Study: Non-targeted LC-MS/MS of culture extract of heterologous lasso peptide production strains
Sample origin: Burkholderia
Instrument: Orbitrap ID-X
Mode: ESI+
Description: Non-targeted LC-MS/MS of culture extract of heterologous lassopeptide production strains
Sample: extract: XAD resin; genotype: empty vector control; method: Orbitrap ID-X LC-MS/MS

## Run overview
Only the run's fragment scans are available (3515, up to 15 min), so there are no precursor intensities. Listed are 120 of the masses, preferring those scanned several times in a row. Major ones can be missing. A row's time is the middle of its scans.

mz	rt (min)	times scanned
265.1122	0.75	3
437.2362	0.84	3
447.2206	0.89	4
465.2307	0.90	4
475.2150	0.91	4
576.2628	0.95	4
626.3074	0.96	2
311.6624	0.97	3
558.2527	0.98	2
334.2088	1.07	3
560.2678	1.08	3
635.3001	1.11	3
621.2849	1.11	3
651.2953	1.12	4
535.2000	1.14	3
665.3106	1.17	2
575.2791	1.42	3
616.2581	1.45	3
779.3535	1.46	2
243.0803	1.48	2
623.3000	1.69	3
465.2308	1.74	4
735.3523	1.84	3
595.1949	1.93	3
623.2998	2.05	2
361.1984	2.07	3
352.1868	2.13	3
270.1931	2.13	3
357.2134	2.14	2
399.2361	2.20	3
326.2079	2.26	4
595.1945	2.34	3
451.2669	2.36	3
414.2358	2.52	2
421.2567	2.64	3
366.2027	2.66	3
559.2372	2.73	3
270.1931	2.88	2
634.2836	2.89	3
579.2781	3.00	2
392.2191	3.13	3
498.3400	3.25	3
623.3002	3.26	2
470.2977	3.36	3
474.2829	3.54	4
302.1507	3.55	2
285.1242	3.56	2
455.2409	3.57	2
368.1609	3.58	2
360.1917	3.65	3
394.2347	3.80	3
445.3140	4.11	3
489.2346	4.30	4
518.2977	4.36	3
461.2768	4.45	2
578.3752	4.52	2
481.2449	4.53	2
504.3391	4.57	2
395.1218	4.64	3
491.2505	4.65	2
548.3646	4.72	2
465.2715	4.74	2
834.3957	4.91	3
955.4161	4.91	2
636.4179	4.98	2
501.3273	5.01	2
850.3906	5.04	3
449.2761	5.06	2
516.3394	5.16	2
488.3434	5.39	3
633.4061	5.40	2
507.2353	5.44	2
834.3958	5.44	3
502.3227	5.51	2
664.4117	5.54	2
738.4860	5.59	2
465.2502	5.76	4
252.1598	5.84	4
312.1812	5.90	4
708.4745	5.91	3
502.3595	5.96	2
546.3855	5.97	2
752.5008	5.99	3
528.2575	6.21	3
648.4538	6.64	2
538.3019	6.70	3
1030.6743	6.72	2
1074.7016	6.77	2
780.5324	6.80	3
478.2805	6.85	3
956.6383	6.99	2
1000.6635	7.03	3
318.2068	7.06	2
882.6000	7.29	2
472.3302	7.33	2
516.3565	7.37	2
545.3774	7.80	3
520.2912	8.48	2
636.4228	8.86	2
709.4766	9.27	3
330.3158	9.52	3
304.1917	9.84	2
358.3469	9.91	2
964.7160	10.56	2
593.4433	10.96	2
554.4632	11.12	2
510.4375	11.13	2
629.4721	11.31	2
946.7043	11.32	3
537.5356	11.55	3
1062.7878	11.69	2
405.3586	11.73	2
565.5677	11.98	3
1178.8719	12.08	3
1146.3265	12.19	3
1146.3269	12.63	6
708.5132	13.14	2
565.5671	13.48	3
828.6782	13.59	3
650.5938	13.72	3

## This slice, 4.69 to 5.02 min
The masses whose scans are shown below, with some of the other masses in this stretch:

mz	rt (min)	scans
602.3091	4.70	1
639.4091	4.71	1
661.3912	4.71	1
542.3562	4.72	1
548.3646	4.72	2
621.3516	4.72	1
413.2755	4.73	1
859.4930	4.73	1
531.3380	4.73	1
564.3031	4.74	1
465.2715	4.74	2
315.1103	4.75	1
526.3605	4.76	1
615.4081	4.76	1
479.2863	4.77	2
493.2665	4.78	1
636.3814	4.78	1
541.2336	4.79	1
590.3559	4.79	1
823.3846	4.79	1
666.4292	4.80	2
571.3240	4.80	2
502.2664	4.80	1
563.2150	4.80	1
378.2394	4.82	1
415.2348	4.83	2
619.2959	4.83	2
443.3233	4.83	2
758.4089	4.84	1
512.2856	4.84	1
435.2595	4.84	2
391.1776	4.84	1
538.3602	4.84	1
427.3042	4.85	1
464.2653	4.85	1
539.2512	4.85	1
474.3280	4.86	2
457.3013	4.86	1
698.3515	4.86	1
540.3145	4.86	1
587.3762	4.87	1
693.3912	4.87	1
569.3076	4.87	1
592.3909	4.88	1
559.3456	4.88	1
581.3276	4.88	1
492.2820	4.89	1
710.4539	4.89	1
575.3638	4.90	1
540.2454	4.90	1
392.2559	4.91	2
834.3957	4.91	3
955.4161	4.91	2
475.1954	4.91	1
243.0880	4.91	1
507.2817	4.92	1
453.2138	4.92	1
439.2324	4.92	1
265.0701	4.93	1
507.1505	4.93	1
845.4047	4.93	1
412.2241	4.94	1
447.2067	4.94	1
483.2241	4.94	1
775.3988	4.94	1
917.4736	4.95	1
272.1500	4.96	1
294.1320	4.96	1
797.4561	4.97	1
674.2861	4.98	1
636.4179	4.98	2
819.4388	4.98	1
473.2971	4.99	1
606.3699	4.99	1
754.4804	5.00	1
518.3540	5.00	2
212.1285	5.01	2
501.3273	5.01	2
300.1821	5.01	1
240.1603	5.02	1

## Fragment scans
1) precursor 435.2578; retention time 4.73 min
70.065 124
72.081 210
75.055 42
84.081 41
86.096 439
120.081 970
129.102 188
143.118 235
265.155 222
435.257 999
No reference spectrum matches. Formula: undetermined. By mass alone: 143.118 C7H15N2O+, 129.102 C6H13N2O+, 120.081 C8H10N+, 86.096 C5H12N+, 72.081 C4H10N+. Possible markers: 120.081 (phenylalanine immonium), 86.096 (leucine or isoleucine immonium).

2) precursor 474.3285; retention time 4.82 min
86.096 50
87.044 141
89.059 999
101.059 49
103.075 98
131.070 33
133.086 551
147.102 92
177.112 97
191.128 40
C21H48NO10+; most likely C21H44O10 as [M+NH4]+. No structure assigned. Likely class: Organooxygen compounds.
Ranked candidates for C21H44O10 [M+NH4]+:
CCOCCOCCOCCOCCOCCOCCOCCOCCOCCOC 0.12
not listed 0.88

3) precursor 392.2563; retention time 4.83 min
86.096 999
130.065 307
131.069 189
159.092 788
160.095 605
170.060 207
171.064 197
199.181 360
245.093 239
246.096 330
Peaks explained: 199.181 C11H23N2O+, 170.060 C11H8NO+, 159.092 C10H11N2+, 130.065 C9H8N+, 86.096 C5H12N+. Tentatively Leu-Leu-Phe, CC(C)CC(N)C(=O)NC(CC(C)C)C(=O)NC(Cc1ccccc1)C(=O)O or a related isomer (C21H33N3O4, [M+H]+). Likely class: Polypeptides.
Ranked candidates for C21H33N3O4 [M+H]+:
Leu-Leu-Phe, CC(C)CC(N)C(=O)NC(CC(C)C)C(=O)NC(Cc1ccccc1)C(=O)O 0.10
Leu-Ile-Phe, CCC(C)C(NC(=O)C(N)CC(C)C)C(=O)NC(Cc1ccccc1)C(=O)O 0.04
not listed 0.86

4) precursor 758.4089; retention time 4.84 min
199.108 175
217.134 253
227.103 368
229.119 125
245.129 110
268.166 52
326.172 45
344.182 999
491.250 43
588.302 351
C37H56N7O10+; most likely C37H55N7O10 as [M+H]+. No structure assigned. Likely class: Carboxylic acids and derivatives.
Ranked candidates for C37H55N7O10 [M+H]+:
CC(NC(=O)C(N)C(C)C)C(=O)N1CCCC1C(=O)NC(Cc1ccccc1)C(=O)N1CCCC1C(=O)NC(CCC(=O)O)C(=O)NC(C(=O)O)C(C)C (in silico) 0.22
not listed 0.78

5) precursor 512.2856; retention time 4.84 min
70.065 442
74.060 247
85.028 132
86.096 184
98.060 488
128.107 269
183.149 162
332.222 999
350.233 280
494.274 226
Ion formula C26H42NO9+; adduct and structure open.

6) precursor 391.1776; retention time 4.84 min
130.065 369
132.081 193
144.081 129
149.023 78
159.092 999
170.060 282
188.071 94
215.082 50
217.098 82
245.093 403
C22H22N4O3, seen as [M+H]+. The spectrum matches H-trp-trp-oh, NC(Cc1c[nH]c2ccccc12)C(=O)NC(Cc1c[nH]c2ccccc12)C(=O)O (MSI level 2). Class: Carboxylic acids and derivatives.

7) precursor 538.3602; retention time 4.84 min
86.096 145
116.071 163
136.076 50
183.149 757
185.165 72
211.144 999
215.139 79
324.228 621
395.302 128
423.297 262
C27H48N5O6+; most likely C27H47N5O6 as [M+H]+. No structure assigned. Likely class: Polypeptides.

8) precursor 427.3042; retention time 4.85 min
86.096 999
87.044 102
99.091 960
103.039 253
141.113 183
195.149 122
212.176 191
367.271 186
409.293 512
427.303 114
Assigned product ions: 409.293 C20H37N6O3+, 99.091 C5H11N2+, 86.096 C5H12N+. Putatively leupeptin (C20H38N6O4, [M+H]+): CC(=O)NC(CC(C)C)C(=O)NC(CC(C)C)C(=O)NC(C=O)CCCN=C(N)N Isomers are not excluded. (Organic acids and derivatives / Carboxylic acids and derivatives)

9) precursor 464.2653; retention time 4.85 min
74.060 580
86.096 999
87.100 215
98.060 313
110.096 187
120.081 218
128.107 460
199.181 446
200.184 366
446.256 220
Best ion formula, uncertain: C25H38NO7+.

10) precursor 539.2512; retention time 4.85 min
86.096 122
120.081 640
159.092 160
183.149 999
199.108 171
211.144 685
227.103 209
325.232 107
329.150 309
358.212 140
Assigned product ions: 329.150 C18H21N2O4+, 227.103 C10H15N2O4+, 211.144 C11H19N2O2+, 199.108 C9H15N2O3+, 183.149 C10H19N2O+, 120.081 C8H10N+. Best ion formula, uncertain: C28H35N4O7+.

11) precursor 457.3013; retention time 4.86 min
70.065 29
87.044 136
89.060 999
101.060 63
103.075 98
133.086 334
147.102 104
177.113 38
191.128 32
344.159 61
Appears at about the same time as scan 2, and together they fit one molecule, C21H44O10, as [M+NH4]+ there and [M+H]+ here. That would make the ion C21H45O10+.

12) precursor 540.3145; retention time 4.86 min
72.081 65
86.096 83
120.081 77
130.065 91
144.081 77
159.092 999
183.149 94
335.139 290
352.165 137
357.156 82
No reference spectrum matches. Formula: undetermined. By mass alone: 159.092 C10H11N2+, 144.081 C10H10N+, 130.065 C9H8N+, 120.081 C8H10N+, 86.096 C5H12N+. Possible markers: 159.092 (tryptophan immonium).

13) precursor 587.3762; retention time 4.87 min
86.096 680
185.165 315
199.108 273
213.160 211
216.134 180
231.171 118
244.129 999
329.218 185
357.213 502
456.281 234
Peaks explained: 357.213 C16H29N4O5+, 244.129 C10H18N3O4+, 185.165 C10H21N2O+, 86.096 C5H12N+. Best ion formula, uncertain: C27H51N6O8+.
Ranked candidates for C27H50N6O8 [M+H]+:
CCC(C)C(NC(=O)CNC(=O)OC(C)(C)C)C(=O)NC(C(=O)NC(CCC(=O)OC(C)(C)C)C(=O)NN)C(C)C 0.07
CCC(C)C(NC(=O)C(C)NC(=O)C(NC(=O)C(C)N)C(C)O)C(=O)NC(CC(C)C)C(=O)NC(C(=O)O)C(C)C (in silico) 0.05
not listed 0.88

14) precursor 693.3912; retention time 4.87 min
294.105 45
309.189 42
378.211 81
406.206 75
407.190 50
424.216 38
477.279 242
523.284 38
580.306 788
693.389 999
Best ion formula, uncertain: C30H54N8NaO9+.

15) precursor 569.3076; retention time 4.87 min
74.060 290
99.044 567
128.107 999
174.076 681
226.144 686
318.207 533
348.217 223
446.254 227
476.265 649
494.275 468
Peaks explained: 476.265 C26H38NO7+, 318.207 C19H28NO3+, 226.144 C12H20NO3+, 174.076 C7H12NO4+, 128.107 C7H14NO+, 99.044 C5H7O2+. C28H45N2O10+; most likely C28H44N2O10 as [M+H]+. No structure assigned.

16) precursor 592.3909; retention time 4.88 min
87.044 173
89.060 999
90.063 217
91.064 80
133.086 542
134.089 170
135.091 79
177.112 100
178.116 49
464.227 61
Peaks explained: 177.112 C8H17O4+, 89.060 C4H9O2+, 87.044 C4H7O2+. C26H58NO13+; most likely C26H54O13 as [M+NH4]+. No structure assigned. Likely class: Organooxygen compounds.

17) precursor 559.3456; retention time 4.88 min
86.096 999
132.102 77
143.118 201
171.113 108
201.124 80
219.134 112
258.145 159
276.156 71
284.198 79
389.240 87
C25H47N6O8+; most likely C25H46N6O8 as [M+H]+. No structure assigned.

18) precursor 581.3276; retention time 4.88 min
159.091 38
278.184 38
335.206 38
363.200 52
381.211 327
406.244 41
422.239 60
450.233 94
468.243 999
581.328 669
Elutes with scan 17, and the two masses fit one molecule, C25H46N6O8, as [M+H]+ there and [M+Na]+ here. The ion is then C25H46N6NaO8+.

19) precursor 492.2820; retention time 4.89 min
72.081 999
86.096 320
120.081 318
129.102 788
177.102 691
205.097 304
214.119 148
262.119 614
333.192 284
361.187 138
C24H38N5O6+; most likely C24H37N5O6 as [M+H]+. No structure assigned. Likely class: Polypeptides.
Ranked candidates for C24H37N5O6 [M+H]+:
CC(C)CC(NC(=O)C(NC(=O)CNC(=O)CNC(=O)C(N)Cc1ccccc1)C(C)C)C(=O)O (in silico) 0.12
CC(C)CC(NC(=O)C(NC(=O)CNC(=O)C(Cc1ccccc1)NC(=O)CN)C(C)C)C(=O)O (in silico) 0.05
not listed 0.83

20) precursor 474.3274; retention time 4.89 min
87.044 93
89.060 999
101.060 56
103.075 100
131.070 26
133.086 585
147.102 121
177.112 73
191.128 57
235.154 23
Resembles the [M+NH4]+ spectrum of undecaethylene glycol (OCCOCCOCCOCCOCCOCCOCCOCCOCCOCCOCCO, m/z 520.3328); the precursor differs by -CH2O2. Ion C21H48NO10+, neutral C21H44O10. The scaffold is a hypothesis.

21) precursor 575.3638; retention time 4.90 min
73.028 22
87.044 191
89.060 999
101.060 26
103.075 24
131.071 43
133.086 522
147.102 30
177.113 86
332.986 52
Elutes with scan 16, and together they fit one molecule, C26H54O13, as [M+NH4]+ there and [M+H]+ here. Tentatively OCCOCCOCCOCCOCCOCCCCOCCOCCOCCOCCOCCOCCO or a related isomer (C26H54O13, [M+H]+). Likely class: Organooxygen compounds.

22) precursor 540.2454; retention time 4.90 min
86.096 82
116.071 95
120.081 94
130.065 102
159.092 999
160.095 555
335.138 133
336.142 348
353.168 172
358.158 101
Best ion formula, uncertain: C27H34N5O7+.

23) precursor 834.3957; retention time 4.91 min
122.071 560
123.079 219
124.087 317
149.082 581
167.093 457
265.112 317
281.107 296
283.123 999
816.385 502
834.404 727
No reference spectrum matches. Formula: undetermined. Neutral losses: H2O to 816.385. By mass alone: 167.093 C7H11N4O+, 149.082 C7H9N4+, 124.087 C6H10N3+, 122.071 C6H8N3+.

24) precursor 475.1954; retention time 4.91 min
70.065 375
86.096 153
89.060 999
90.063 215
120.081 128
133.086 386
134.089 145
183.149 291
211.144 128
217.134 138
C24H28N4NaO5+; most likely C24H28N4O5 as [M+Na]+. No structure assigned. Another ion of the same compound would help confirm this.

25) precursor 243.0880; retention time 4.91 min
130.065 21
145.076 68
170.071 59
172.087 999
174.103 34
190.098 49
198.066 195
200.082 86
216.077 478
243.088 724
Putatively lumichrome (C12H10N4O2, [M+H]+): Cc1cc2nc3nc(O)nc(O)c3nc2cc1C. Belongs to Organoheterocyclic compounds > Pteridines and derivatives.

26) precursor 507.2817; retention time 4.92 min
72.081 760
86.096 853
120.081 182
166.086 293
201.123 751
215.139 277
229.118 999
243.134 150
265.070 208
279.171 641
C25H39N4O7+; most likely C25H38N4O7 as [M+H]+. No structure assigned. Likely class: Polypeptides.

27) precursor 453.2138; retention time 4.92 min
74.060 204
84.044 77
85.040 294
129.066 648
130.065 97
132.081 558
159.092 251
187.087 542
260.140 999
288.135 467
Comes out with scan 24, and together they fit one molecule, C24H28N4O5, as [M+Na]+ there and [M+H]+ here. Tentatively CC(O)C(N)C(=O)NC(Cc1c[nH]c2ccccc12)C(=O)NC(Cc1ccccc1)C(=O)O or a related isomer (C24H28N4O5, [M+H]+). Likely class: Polypeptides.
Ranked candidates for C24H28N4O5 [M+H]+:
CC(O)C(N)C(=O)NC(Cc1c[nH]c2ccccc12)C(=O)NC(Cc1ccccc1)C(=O)O 0.37
not listed 0.63

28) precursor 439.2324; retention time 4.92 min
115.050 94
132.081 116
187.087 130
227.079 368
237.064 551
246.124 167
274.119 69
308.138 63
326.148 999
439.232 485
C22H32N4NaO4+; most likely C22H32N4O4 as [M+Na]+. No structure assigned. Another ion of the same compound would help confirm this.

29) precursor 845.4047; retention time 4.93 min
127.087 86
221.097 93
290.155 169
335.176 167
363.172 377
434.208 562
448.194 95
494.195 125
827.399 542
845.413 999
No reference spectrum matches. Formula: undetermined. By mass alone: 127.087 C6H11N2O+.

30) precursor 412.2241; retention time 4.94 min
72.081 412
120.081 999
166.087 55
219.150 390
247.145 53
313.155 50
C23H30N3O4+; most likely C23H29N3O4 as [M+H]+. No structure assigned.

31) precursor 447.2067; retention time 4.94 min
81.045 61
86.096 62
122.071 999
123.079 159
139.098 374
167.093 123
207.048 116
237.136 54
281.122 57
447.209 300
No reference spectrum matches. Ranked ion formulas (unconfirmed): C22H31N4O4S+ 0.33. By mass alone: 167.093 C7H11N4O+, 139.098 C6H11N4+, 122.071 C6H8N3+, 86.096 C5H12N+, 81.045 C4H5N2+.

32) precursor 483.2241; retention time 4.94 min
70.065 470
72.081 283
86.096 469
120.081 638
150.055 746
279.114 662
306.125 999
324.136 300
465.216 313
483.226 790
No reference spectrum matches. Formula: undetermined. By mass alone: 120.081 C8H10N+, 86.096 C5H12N+, 72.081 C4H10N+, 70.065 C4H8N+. Possible markers: 120.081 (phenylalanine immonium), 86.096 (leucine or isoleucine immonium), 70.065 (proline immonium).

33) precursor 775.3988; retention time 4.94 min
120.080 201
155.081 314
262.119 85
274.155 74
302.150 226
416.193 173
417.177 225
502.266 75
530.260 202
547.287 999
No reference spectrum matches. Formula: undetermined. By mass alone: 120.080 C8H10N+. Possible markers: 120.080 (phenylalanine immonium).

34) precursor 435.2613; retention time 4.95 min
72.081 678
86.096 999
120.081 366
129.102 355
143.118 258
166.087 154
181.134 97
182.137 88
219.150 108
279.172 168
Fragments: 166.087 C9H12NO2+, 143.118 C7H15N2O+, 129.102 C6H13N2O+, 120.081 C8H10N+, 86.096 C5H12N+, 72.081 C4H10N+. C22H35N4O5+; most likely C22H34N4O5 as [M+H]+. No structure assigned. Likely class: Polypeptides.
Ranked candidates for C22H34N4O5 [M+H]+:
CC(C)CC(NC(=O)CNC(=O)C(N)C(C)C)C(=O)NC(Cc1ccccc1)C(=O)O (in silico) 0.14
not listed 0.86

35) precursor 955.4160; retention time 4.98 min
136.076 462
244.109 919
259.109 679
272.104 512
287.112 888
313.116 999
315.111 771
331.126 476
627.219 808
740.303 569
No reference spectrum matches. Formula: undetermined. By mass alone: 136.076 C8H10NO+. Possible markers: 136.076 (tyrosine immonium).

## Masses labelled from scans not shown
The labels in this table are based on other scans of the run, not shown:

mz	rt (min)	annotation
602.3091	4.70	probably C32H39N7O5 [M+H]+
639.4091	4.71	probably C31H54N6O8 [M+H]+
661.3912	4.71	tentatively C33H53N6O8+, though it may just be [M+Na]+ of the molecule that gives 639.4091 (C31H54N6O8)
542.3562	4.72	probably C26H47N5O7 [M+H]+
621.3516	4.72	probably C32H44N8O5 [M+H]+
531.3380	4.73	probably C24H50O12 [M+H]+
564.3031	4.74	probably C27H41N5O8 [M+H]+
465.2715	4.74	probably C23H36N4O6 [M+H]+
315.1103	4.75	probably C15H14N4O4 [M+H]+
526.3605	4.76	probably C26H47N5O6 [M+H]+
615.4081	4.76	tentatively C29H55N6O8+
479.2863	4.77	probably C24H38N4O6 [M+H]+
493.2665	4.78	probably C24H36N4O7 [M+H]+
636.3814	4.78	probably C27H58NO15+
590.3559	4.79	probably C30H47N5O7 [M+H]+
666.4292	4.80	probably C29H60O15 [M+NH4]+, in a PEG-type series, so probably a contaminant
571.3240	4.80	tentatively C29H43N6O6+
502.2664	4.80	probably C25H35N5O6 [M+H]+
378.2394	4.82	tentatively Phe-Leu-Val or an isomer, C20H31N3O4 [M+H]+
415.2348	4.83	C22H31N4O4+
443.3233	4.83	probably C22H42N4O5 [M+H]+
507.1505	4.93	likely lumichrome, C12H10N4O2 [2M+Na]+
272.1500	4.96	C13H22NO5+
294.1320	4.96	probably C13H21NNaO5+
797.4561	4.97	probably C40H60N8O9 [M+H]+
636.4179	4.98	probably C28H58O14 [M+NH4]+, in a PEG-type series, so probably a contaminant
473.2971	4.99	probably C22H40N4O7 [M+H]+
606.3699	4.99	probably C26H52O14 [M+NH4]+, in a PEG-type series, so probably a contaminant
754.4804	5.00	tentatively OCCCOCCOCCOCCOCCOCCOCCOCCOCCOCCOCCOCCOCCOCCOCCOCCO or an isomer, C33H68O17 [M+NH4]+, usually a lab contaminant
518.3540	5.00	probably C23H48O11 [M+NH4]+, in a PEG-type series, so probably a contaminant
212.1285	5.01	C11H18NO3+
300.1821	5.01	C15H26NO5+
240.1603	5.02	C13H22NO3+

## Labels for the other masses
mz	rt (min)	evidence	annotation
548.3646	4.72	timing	probably [M+NH4]+ of the molecule that gives 531.3380 (C24H50O12)
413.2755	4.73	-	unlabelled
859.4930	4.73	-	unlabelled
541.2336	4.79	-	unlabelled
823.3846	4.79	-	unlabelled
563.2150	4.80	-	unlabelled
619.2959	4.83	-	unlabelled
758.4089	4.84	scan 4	probably C37H55N7O10 [M+H]+
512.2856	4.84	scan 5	C26H42NO9+
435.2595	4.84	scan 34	probably C22H34N4O5 [M+H]+
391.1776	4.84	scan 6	putatively H-trp-trp-oh, C22H22N4O3 [M+H]+
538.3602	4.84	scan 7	probably C27H47N5O6 [M+H]+
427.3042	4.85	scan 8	putatively leupeptin or an isomer, C20H38N6O4 [M+H]+
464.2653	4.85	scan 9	tentatively C25H38NO7+
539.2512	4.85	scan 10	tentatively C28H35N4O7+
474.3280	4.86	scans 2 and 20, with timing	probably [M+NH4]+ of the molecule that gives 457.3013 (C21H44O10)
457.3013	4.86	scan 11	probably C21H44O10 [M+H]+
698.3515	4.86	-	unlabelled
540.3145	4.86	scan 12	unlabelled
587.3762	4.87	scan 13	tentatively C27H51N6O8+
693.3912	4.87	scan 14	tentatively C30H54N8NaO9+
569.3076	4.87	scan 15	probably C28H44N2O10 [M+H]+
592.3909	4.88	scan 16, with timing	probably [M+NH4]+ of the molecule that gives 575.3638 (tentatively OCCOCCOCCOCCOCCOCCCCOCCOCCOCCOCCOCCOCCO or an isomer), usually a lab contaminant
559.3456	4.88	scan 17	probably C25H46N6O8 [M+H]+
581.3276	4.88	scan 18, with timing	probably [M+Na]+ of the molecule that gives 559.3456 (C25H46N6O8)
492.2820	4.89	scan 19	probably C24H37N5O6 [M+H]+
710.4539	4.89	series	likely a PEG-type polymer or detergent, in a series with steps of C2H4O
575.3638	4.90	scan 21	tentatively OCCOCCOCCOCCOCCOCCCCOCCOCCOCCOCCOCCOCCO or an isomer, C26H54O13 [M+H]+, usually a lab contaminant
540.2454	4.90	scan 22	tentatively C27H34N5O7+
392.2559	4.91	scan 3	tentatively Leu-Leu-Phe or an isomer, C21H33N3O4 [M+H]+
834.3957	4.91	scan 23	unlabelled
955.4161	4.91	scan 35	unlabelled
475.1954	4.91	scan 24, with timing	probably [M+Na]+ of the molecule that gives 453.2138 (C24H28N4O5)
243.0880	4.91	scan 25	putatively lumichrome, C12H10N4O2 [M+H]+
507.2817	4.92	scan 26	probably C25H38N4O7 [M+H]+
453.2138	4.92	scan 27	tentatively CC(O)C(N)C(=O)NC(Cc1c[nH]c2ccccc12)C(=O)NC(Cc1ccccc1)C(=O)O or an isomer, C24H28N4O5 [M+H]+
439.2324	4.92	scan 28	probably C22H32N4O4 [M+Na]+
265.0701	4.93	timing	probably [M+Na]+ of the molecule that gives 243.0880 (putatively lumichrome)
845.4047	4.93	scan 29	unlabelled
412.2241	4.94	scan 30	probably C23H29N3O4 [M+H]+
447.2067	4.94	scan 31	unlabelled
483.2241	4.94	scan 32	unlabelled
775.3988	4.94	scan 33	unlabelled
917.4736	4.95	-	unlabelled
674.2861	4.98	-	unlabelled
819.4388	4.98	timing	probably [M+Na]+ of the molecule that gives 797.4561 (C40H60N8O9)
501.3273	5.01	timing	probably [M+H]+ of the molecule that gives 518.3540 (C23H48O11), in a PEG-type series, so probably a contaminant

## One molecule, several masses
- At 4.73 min, 2 masses probably come from one molecule, C24H50O12: 531.3380 [M+H]+ and 548.3646 [M+NH4]+.
- At 4.86 min, 2 masses probably come from one molecule, C21H44O10: 457.3013 [M+H]+ and 474.3280 [M+NH4]+.
- At 4.88 min, 2 masses probably come from one molecule, C25H46N6O8: 559.3456 [M+H]+ and 581.3276 [M+Na]+.
- At 4.90 min, 2 masses probably come from one molecule, tentatively OCCOCCOCCOCCOCCOCCCCOCCOCCOCCOCCOCCOCCO or an isomer (C26H54O13), usually a lab contaminant: 575.3638 [M+H]+ and 592.3909 [M+NH4]+.
- At 4.91 min, 2 masses probably come from one molecule, putatively lumichrome (C12H10N4O2): 243.0880 [M+H]+ and 265.0701 [M+Na]+.
- At 4.92 min, 2 masses probably come from one molecule, tentatively CC(O)C(N)C(=O)NC(Cc1c[nH]c2ccccc12)C(=O)NC(Cc1ccccc1)C(=O)O or an isomer (C24H28N4O5): 453.2138 [M+H]+ and 475.1954 [M+Na]+.
- At 4.97 min, 2 masses probably come from one molecule, C40H60N8O9: 797.4561 [M+H]+ and 819.4388 [M+Na]+.
- At 5.00 min, 2 masses probably come from one molecule, C23H48O11, in a PEG-type series, so probably a contaminant: 518.3540 [M+NH4]+ and 501.3273 [M+H]+.